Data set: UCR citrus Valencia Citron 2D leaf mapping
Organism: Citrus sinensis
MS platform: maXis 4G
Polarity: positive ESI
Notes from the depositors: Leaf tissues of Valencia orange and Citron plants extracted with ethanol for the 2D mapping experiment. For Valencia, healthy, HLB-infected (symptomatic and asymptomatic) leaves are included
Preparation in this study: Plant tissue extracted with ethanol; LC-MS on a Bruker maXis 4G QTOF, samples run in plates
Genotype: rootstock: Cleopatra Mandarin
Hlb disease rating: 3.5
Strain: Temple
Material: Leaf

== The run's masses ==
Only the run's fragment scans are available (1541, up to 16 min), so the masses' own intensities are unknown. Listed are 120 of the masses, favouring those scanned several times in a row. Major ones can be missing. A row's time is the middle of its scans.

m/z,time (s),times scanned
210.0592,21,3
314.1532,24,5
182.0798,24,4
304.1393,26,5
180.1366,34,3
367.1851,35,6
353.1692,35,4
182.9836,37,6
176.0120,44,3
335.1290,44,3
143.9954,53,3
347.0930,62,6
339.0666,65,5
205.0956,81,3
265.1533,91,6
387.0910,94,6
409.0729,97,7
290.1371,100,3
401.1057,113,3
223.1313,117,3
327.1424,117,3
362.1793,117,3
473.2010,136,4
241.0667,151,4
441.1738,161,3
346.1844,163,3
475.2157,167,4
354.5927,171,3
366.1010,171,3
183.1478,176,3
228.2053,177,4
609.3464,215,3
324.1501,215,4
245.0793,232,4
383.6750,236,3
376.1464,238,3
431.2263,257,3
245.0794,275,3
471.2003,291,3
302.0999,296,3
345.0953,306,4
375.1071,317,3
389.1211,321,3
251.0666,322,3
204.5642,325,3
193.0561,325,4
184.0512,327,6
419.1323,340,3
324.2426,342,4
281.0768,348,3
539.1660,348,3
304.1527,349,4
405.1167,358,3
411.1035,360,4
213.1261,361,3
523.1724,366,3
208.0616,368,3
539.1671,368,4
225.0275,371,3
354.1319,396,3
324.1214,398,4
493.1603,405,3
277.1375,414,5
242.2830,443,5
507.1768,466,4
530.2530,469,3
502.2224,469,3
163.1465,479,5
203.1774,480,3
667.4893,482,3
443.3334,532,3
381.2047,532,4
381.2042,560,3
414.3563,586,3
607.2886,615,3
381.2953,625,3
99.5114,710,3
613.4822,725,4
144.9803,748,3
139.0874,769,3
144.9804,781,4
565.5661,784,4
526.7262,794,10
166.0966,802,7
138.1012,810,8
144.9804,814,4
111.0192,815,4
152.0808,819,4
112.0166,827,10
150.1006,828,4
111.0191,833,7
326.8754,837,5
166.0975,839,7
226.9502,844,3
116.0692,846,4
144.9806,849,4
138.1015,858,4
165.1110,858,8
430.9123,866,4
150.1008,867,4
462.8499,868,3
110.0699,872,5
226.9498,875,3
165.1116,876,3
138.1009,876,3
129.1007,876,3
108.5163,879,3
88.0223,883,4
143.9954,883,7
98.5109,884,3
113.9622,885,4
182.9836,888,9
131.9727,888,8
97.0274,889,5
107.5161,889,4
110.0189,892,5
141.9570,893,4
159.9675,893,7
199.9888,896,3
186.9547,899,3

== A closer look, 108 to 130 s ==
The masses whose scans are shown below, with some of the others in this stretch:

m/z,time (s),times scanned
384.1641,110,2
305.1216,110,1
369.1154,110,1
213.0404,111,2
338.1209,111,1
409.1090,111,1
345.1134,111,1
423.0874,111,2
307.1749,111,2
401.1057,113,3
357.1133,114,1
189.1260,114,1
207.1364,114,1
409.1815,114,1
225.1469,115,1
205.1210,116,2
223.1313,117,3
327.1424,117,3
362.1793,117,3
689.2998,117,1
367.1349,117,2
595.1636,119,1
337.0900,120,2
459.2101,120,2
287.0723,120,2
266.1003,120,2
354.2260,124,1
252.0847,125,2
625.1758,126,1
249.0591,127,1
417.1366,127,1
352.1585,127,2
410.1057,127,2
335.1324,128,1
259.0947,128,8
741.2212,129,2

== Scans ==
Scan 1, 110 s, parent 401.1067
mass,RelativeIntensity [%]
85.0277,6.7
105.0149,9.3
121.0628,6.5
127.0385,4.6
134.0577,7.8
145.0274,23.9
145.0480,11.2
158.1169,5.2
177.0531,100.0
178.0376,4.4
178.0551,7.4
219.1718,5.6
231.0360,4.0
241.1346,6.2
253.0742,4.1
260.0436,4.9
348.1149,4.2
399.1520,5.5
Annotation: Likely formula C17H20O11 ([M+H]+, ion C17H21O11+). This scan alone may not settle the call. (p = 0.90).
Peaks:
  177.0531 C10H9O3+
  145.0480 C6H9O4+
  145.0274 C9H5O2+
  127.0385 C6H7O3+
  85.0277 C4H5O2+

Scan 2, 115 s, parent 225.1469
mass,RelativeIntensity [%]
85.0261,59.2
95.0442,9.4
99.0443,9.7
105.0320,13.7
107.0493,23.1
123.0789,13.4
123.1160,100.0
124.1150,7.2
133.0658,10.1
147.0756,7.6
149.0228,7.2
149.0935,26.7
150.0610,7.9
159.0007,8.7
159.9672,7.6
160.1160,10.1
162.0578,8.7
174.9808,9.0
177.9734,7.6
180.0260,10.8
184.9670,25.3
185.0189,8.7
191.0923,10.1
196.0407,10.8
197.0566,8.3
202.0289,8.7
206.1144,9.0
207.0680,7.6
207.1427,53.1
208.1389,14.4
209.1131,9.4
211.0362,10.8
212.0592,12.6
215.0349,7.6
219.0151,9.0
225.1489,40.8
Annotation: Tentative composition C13H21O3+. This scan alone may not settle the call. Much of the strong signal is not assigned to this ion.

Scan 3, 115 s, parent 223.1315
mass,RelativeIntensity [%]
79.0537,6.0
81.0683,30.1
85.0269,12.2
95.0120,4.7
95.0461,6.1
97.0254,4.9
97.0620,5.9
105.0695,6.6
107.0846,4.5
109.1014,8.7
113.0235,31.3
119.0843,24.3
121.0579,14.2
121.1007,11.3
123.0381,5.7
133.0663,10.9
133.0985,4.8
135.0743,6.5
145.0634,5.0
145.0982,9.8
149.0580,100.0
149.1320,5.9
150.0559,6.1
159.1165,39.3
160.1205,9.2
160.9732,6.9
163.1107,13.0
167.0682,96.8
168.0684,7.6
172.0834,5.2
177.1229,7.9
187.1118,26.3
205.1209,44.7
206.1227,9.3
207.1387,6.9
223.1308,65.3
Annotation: The ion is C13H19O3+. (p = 1.00).
Peaks:
  223.1308 C13H19O3+ (precursor)
  205.1209 C13H17O2+
  187.1118 C13H15O+
  163.1107 C11H15O+
  159.1165 C12H15+
  149.1320 C11H17+
  145.0634 C10H9O+
  121.1007 C9H13+
  119.0843 C9H11+
  113.0235 C5H5O3+
  109.1014 C8H13+
  107.0846 C8H11+
  105.0695 C8H9+
  95.0120 C5H3O2+
  85.0269 C4H5O2+
  81.0683 C6H9+
  79.0537 C6H7+

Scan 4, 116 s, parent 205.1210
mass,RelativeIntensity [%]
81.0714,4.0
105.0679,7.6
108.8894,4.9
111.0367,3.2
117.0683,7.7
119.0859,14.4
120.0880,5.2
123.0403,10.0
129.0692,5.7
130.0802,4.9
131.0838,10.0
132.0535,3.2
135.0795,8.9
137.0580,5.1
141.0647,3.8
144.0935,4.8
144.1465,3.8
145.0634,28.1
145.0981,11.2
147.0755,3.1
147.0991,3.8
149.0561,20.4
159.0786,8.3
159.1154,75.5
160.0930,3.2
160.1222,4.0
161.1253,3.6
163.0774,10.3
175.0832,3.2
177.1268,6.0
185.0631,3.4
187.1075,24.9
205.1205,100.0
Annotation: The ion is C13H17O2+. This scan alone may not settle the call. (p = 0.98).
Peaks:
  205.1205 C13H17O2+ (precursor)
  177.1268 C12H17O+
  159.1154 C12H15+
  145.0634 C10H9O+
  135.0795 C9H11O+
  129.0692 C10H9+
  119.0859 C9H11+
  117.0683 C9H9+

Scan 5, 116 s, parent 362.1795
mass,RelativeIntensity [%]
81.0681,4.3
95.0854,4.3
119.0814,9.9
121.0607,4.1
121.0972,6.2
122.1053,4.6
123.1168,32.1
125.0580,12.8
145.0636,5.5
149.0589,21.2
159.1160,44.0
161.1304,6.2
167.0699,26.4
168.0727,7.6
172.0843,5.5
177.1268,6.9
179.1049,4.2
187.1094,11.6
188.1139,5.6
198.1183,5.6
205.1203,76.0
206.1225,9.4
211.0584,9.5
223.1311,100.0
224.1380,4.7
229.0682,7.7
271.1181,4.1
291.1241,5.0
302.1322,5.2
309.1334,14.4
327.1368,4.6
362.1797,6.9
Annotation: Likely formula C16H24O8 ([M+NH4]+, ion C16H28NO8+). (p = 0.86).
Peaks:
  362.1797 C16H28NO8+ (precursor)
  309.1334 C16H21O6+
  291.1241 C16H19O5+
  271.1181 C13H19O6+
  223.1311 C13H19O3+
  205.1203 C13H17O2+
  179.1049 C11H15O2+
  177.1268 C12H17O+
  167.0699 C9H11O3+
  159.1160 C12H15+
  149.0589 C9H9O2+
  145.0636 C10H9O+
  123.1168 C9H15+
  95.0854 C7H11+

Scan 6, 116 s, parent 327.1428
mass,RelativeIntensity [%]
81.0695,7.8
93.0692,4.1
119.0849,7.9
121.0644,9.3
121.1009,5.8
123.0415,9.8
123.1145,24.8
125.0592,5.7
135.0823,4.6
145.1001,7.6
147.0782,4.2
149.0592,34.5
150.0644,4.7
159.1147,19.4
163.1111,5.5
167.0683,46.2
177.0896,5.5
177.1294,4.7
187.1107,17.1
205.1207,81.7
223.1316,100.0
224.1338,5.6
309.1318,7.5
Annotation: Comes out with scan 5, and the two masses fit one molecule, C16H24O8, as [M+NH4]+ there and [M+H-H2O]+ here. The ion is then C16H23O7+.
Peaks:
  309.1318 C16H21O6+
  223.1316 C13H19O3+
  205.1207 C13H17O2+
  187.1107 C13H15O+
  177.0896 C11H13O2+
  163.1111 C11H15O+
  149.0592 C9H9O2+
  145.1001 C11H13+
  125.0592 C7H9O2+
  121.1009 C9H13+
  121.0644 C8H9O+
  119.0849 C9H11+
  93.0692 C7H9+
  81.0695 C6H9+

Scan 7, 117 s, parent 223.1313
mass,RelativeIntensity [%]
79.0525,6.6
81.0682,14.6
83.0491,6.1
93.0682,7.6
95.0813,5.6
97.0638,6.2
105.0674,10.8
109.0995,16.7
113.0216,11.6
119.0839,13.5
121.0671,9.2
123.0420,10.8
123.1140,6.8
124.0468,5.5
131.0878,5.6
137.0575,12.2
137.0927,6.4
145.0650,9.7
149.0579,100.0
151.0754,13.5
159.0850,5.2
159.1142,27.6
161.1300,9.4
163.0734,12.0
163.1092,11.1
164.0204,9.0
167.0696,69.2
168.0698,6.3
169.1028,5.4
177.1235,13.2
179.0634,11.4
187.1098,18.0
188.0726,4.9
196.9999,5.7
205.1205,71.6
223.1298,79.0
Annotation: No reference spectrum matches. Formula: undetermined. Mass differences fit H2O to 205.1205, 2 H2O to 187.1098, C4H8 to 167.0696, CH2O2 + H2O to 159.1142.

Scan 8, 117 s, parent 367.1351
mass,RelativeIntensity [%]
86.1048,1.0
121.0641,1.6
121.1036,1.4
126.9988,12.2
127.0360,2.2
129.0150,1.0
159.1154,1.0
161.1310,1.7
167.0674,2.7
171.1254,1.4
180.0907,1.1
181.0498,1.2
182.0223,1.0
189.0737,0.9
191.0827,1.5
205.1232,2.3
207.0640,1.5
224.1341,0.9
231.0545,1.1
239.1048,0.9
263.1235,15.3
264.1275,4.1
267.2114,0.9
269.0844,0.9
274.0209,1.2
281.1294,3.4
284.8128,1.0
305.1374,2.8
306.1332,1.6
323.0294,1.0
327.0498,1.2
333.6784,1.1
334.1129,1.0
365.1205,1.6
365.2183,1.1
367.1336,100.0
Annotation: Elutes with scan 5, and the two masses fit one molecule, C16H24O8, as [M+NH4]+ there and [M+Na]+ here. The ion is then C16H24NaO8+.
Peaks:
  367.1336 C16H24NaO8+ (precursor)
  305.1374 C15H22NaO5+
  263.1235 C13H20NaO4+
  205.1232 C13H17O2+
  189.0737 C6H14NaO5+
  181.0498 C9H9O4+
  167.0674 C7H12NaO3+
  129.0150 C3H6NaO4+
  127.0360 C4H8NaO3+
  126.9988 C3H4NaO4+
  121.0641 C8H9O+

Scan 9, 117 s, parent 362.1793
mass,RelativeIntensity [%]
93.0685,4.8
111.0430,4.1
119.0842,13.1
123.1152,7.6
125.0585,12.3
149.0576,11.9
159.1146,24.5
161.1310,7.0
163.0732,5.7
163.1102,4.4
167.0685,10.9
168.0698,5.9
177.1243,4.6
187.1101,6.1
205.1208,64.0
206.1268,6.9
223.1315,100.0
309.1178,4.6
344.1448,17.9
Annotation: Likely formula C16H24O8 ([M+NH4]+, ion C16H28NO8+). (p = 0.84).
Peaks:
  223.1315 C13H19O3+
  205.1208 C13H17O2+
  187.1101 C13H15O+
  163.1102 C11H15O+
  161.1310 C12H17+
  125.0585 C7H9O2+
  119.0842 C9H11+
  111.0430 C6H7O2+
  93.0685 C7H9+

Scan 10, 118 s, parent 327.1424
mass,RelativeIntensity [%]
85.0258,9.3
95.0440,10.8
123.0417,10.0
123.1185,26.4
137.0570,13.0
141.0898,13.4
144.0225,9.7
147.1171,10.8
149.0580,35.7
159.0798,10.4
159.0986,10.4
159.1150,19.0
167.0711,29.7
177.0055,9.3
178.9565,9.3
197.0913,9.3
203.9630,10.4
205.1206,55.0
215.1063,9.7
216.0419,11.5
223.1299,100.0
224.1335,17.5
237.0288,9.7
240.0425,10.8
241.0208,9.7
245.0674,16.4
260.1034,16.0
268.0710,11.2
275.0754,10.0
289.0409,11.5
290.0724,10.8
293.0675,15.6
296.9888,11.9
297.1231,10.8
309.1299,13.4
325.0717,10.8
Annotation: Elutes with scan 5, and together they fit one molecule, C16H24O8, as [M+NH4]+ there and [M+H-H2O]+ here. That would make the ion C16H23O7+.

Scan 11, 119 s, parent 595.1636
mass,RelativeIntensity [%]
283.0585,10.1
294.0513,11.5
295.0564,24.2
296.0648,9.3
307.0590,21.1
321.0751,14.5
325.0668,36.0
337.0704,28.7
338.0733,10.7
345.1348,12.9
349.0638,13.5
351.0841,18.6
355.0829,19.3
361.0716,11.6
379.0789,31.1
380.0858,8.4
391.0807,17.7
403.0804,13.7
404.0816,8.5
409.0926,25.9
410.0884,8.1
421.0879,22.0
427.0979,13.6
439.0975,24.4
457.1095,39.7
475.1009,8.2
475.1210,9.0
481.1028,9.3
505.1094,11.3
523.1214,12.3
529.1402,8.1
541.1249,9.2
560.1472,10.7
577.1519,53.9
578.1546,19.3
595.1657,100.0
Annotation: C27H30O15, [M+H]+: Vicenin 2 or an isomer (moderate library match). O=c1cc(-c2ccc(O)cc2)oc2c(C3OC(CO)C(O)C(O)C3O)c(O)c(C3OC(CO)C(O)C(O)C3O)c(O)c12 Alternative with the same formula: 5,7-dihydroxy-3-(4-hydroxyphenyl)-6,8-bis[3,4,5-trihydroxy-6-(hydroxymethyl)oxan-2-yl]chromen-4-one (O=c1c(-c2ccc(O)cc2)coc2c(C3OC(CO)C(O)C(O)C3O)c(O)c(C3OC(CO)C(O)C(O)C3O)c(O)c12).
Peaks:
  595.1657 C27H31O15+ (precursor)
  577.1519 C27H29O14+
  523.1214 C27H23O11+
  475.1210 C23H23O11+
  457.1095 C23H21O10+
  355.0829 C19H15O7+
  351.0841 C20H15O6+
  337.0704 C19H13O6+
  321.0751 C19H13O5+
  307.0590 C18H11O5+

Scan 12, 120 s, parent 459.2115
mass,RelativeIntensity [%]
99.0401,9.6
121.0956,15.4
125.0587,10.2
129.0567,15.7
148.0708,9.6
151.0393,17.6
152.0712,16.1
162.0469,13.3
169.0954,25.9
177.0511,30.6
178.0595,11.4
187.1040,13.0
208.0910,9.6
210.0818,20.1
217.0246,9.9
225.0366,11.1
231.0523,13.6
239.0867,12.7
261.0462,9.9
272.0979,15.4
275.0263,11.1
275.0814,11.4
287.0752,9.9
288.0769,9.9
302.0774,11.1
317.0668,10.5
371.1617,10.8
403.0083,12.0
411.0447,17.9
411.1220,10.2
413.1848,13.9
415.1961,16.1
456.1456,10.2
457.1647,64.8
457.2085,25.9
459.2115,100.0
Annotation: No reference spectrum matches. Formula: undetermined. Fragments with one fitting formula: 121.0956 C4H13N2O2+.

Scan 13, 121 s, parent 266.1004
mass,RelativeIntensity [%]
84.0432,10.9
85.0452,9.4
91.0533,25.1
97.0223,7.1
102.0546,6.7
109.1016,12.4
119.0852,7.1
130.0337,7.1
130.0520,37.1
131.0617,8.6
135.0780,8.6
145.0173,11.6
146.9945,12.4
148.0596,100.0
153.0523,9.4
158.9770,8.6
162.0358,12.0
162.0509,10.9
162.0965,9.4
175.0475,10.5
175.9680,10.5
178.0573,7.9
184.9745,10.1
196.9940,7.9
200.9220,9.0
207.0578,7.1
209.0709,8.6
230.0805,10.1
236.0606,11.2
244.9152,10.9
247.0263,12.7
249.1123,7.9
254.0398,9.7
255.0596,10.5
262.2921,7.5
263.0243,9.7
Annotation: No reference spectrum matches. Formula: undetermined. Mass differences fit 2 H2O to 230.0805. Fragments with one fitting formula: 109.1016 C8H13+, 102.0546 C4H8NO2+.

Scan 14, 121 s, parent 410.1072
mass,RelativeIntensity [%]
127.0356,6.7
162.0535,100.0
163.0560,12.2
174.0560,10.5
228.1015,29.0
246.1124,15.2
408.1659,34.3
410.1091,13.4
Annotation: Likely formula C18H19NO10 ([M+H]+, ion C18H20NO10+). (p = 0.75).
Chance of each structure for C18H19NO10 [M+H]+:
  O=C(O)CC(=O)OCC1OC(Oc2cccc3ccc(O)nc23)C(O)C(O)C1O (in silico) (0.12)
  not listed (0.88)
Peaks:
  410.1091 C18H20NO10+ (precursor)
  246.1124 C14H16NO3+
  228.1015 C14H14NO2+
  174.0560 C10H8NO2+
  162.0535 C9H8NO2+

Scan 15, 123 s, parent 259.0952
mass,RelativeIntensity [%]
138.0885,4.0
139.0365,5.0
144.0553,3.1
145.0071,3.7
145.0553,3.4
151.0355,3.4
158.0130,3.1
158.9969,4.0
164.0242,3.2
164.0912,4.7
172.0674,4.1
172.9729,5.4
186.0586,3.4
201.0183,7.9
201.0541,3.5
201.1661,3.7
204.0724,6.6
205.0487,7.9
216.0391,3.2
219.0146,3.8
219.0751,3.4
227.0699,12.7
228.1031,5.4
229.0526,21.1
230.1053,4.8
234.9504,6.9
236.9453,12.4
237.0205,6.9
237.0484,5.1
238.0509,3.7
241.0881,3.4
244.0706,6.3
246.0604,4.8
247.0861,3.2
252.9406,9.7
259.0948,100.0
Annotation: The ion is C15H15O4+. This scan alone may not settle the call.

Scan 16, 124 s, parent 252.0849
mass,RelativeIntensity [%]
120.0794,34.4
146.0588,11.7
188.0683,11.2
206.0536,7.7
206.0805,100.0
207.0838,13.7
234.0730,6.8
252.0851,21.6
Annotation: [M+H]+ of C12H13NO5, probably n-carboxyacetyl-d-phenylalanine, O=C(O)CC(=O)NC(Cc1ccccc1)C(=O)O. (p = 0.72). Likely class: Carboxylic acids and derivatives.
Chance of each structure for C12H13NO5 [M+H]+:
  n-carboxyacetyl-d-phenylalanine, O=C(O)CC(=O)NC(Cc1ccccc1)C(=O)O (0.72)
  not listed (0.28)
Peaks:
  252.0851 C12H14NO5+ (precursor)
  206.0805 C11H12NO3+
  146.0588 C9H8NO+
  120.0794 C8H10N+ phenylalanine immonium

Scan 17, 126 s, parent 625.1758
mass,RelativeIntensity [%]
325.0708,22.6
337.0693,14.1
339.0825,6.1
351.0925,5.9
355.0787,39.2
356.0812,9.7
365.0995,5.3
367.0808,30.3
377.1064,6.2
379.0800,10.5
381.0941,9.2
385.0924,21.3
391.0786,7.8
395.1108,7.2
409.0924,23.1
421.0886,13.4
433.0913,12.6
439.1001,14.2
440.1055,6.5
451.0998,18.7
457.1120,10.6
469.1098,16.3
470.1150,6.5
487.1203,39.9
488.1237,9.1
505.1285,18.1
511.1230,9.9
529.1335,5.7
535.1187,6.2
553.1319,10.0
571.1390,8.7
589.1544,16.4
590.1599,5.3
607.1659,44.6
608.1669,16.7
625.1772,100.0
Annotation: The ion is C28H33O16+. (p = 1.00).
Peaks:
  625.1772 C28H33O16+ (precursor)
  607.1659 C28H31O15+
  589.1544 C28H29O14+
  571.1390 C28H27O13+
  553.1319 C28H25O12+
  535.1187 C28H23O11+
  529.1335 C26H25O12+
  511.1230 C26H23O11+
  487.1203 C24H23O11+
  457.1120 C23H21O10+
  395.1108 C22H19O7+
  385.0924 C20H17O8+
  381.0941 C21H17O7+
  377.1064 C15H21O11+
  367.0808 C20H15O7+
  365.0995 C21H17O6+
  355.0787 C19H15O7+
  351.0925 C13H19O11+
  337.0693 C19H13O6+
  325.0708 C18H13O6+

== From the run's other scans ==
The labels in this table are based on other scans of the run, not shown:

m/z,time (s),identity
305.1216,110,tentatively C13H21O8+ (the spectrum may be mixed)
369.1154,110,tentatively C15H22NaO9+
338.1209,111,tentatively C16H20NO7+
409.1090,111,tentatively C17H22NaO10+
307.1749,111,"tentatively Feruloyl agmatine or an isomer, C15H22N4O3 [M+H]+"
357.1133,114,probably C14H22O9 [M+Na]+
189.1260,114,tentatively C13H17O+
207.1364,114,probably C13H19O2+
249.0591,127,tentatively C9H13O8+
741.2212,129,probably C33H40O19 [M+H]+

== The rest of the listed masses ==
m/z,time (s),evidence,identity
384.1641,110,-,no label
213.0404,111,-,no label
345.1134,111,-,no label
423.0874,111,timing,probably [M+Na]+ of the molecule that gives 401.1057 (C17H20O11)
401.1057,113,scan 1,probably C17H20O11 [M+H]+
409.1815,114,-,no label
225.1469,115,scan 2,tentatively C13H21O3+ (the spectrum may be mixed)
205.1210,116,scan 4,probably C13H17O2+
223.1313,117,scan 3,C13H19O3+
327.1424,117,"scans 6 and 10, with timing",probably [M+H-H2O]+ of the molecule that gives 362.1793 (C16H24O8)
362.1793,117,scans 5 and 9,probably C16H24O8 [M+NH4]+
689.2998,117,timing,probably [2M+H]+ of the molecule that gives 362.1793 (C16H24O8)
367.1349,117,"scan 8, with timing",probably [M+Na]+ of the molecule that gives 362.1793 (C16H24O8)
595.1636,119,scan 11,"tentatively Vicenin 2 or an isomer, C27H30O15 [M+H]+"
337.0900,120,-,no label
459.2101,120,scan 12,no label
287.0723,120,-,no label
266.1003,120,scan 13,no label
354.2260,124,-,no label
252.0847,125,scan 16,"likely n-carboxyacetyl-d-phenylalanine, C12H13NO5 [M+H]+"
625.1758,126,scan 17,C28H33O16+
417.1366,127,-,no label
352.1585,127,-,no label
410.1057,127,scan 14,probably C18H19NO10 [M+H]+
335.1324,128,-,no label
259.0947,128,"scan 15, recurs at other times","probably C15H15O4+ (perhaps background, or a peak's tail)"

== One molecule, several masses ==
- At 113 s, 2 masses probably come from one molecule, C17H20O11: 401.1057 [M+H]+ and 423.0874 [M+Na]+.
- At 117 s, 4 masses probably come from one molecule, C16H24O8: 362.1793 [M+NH4]+, 367.1349 [M+Na]+, 327.1424 [M+H-H2O]+ and 689.2998 [2M+H]+.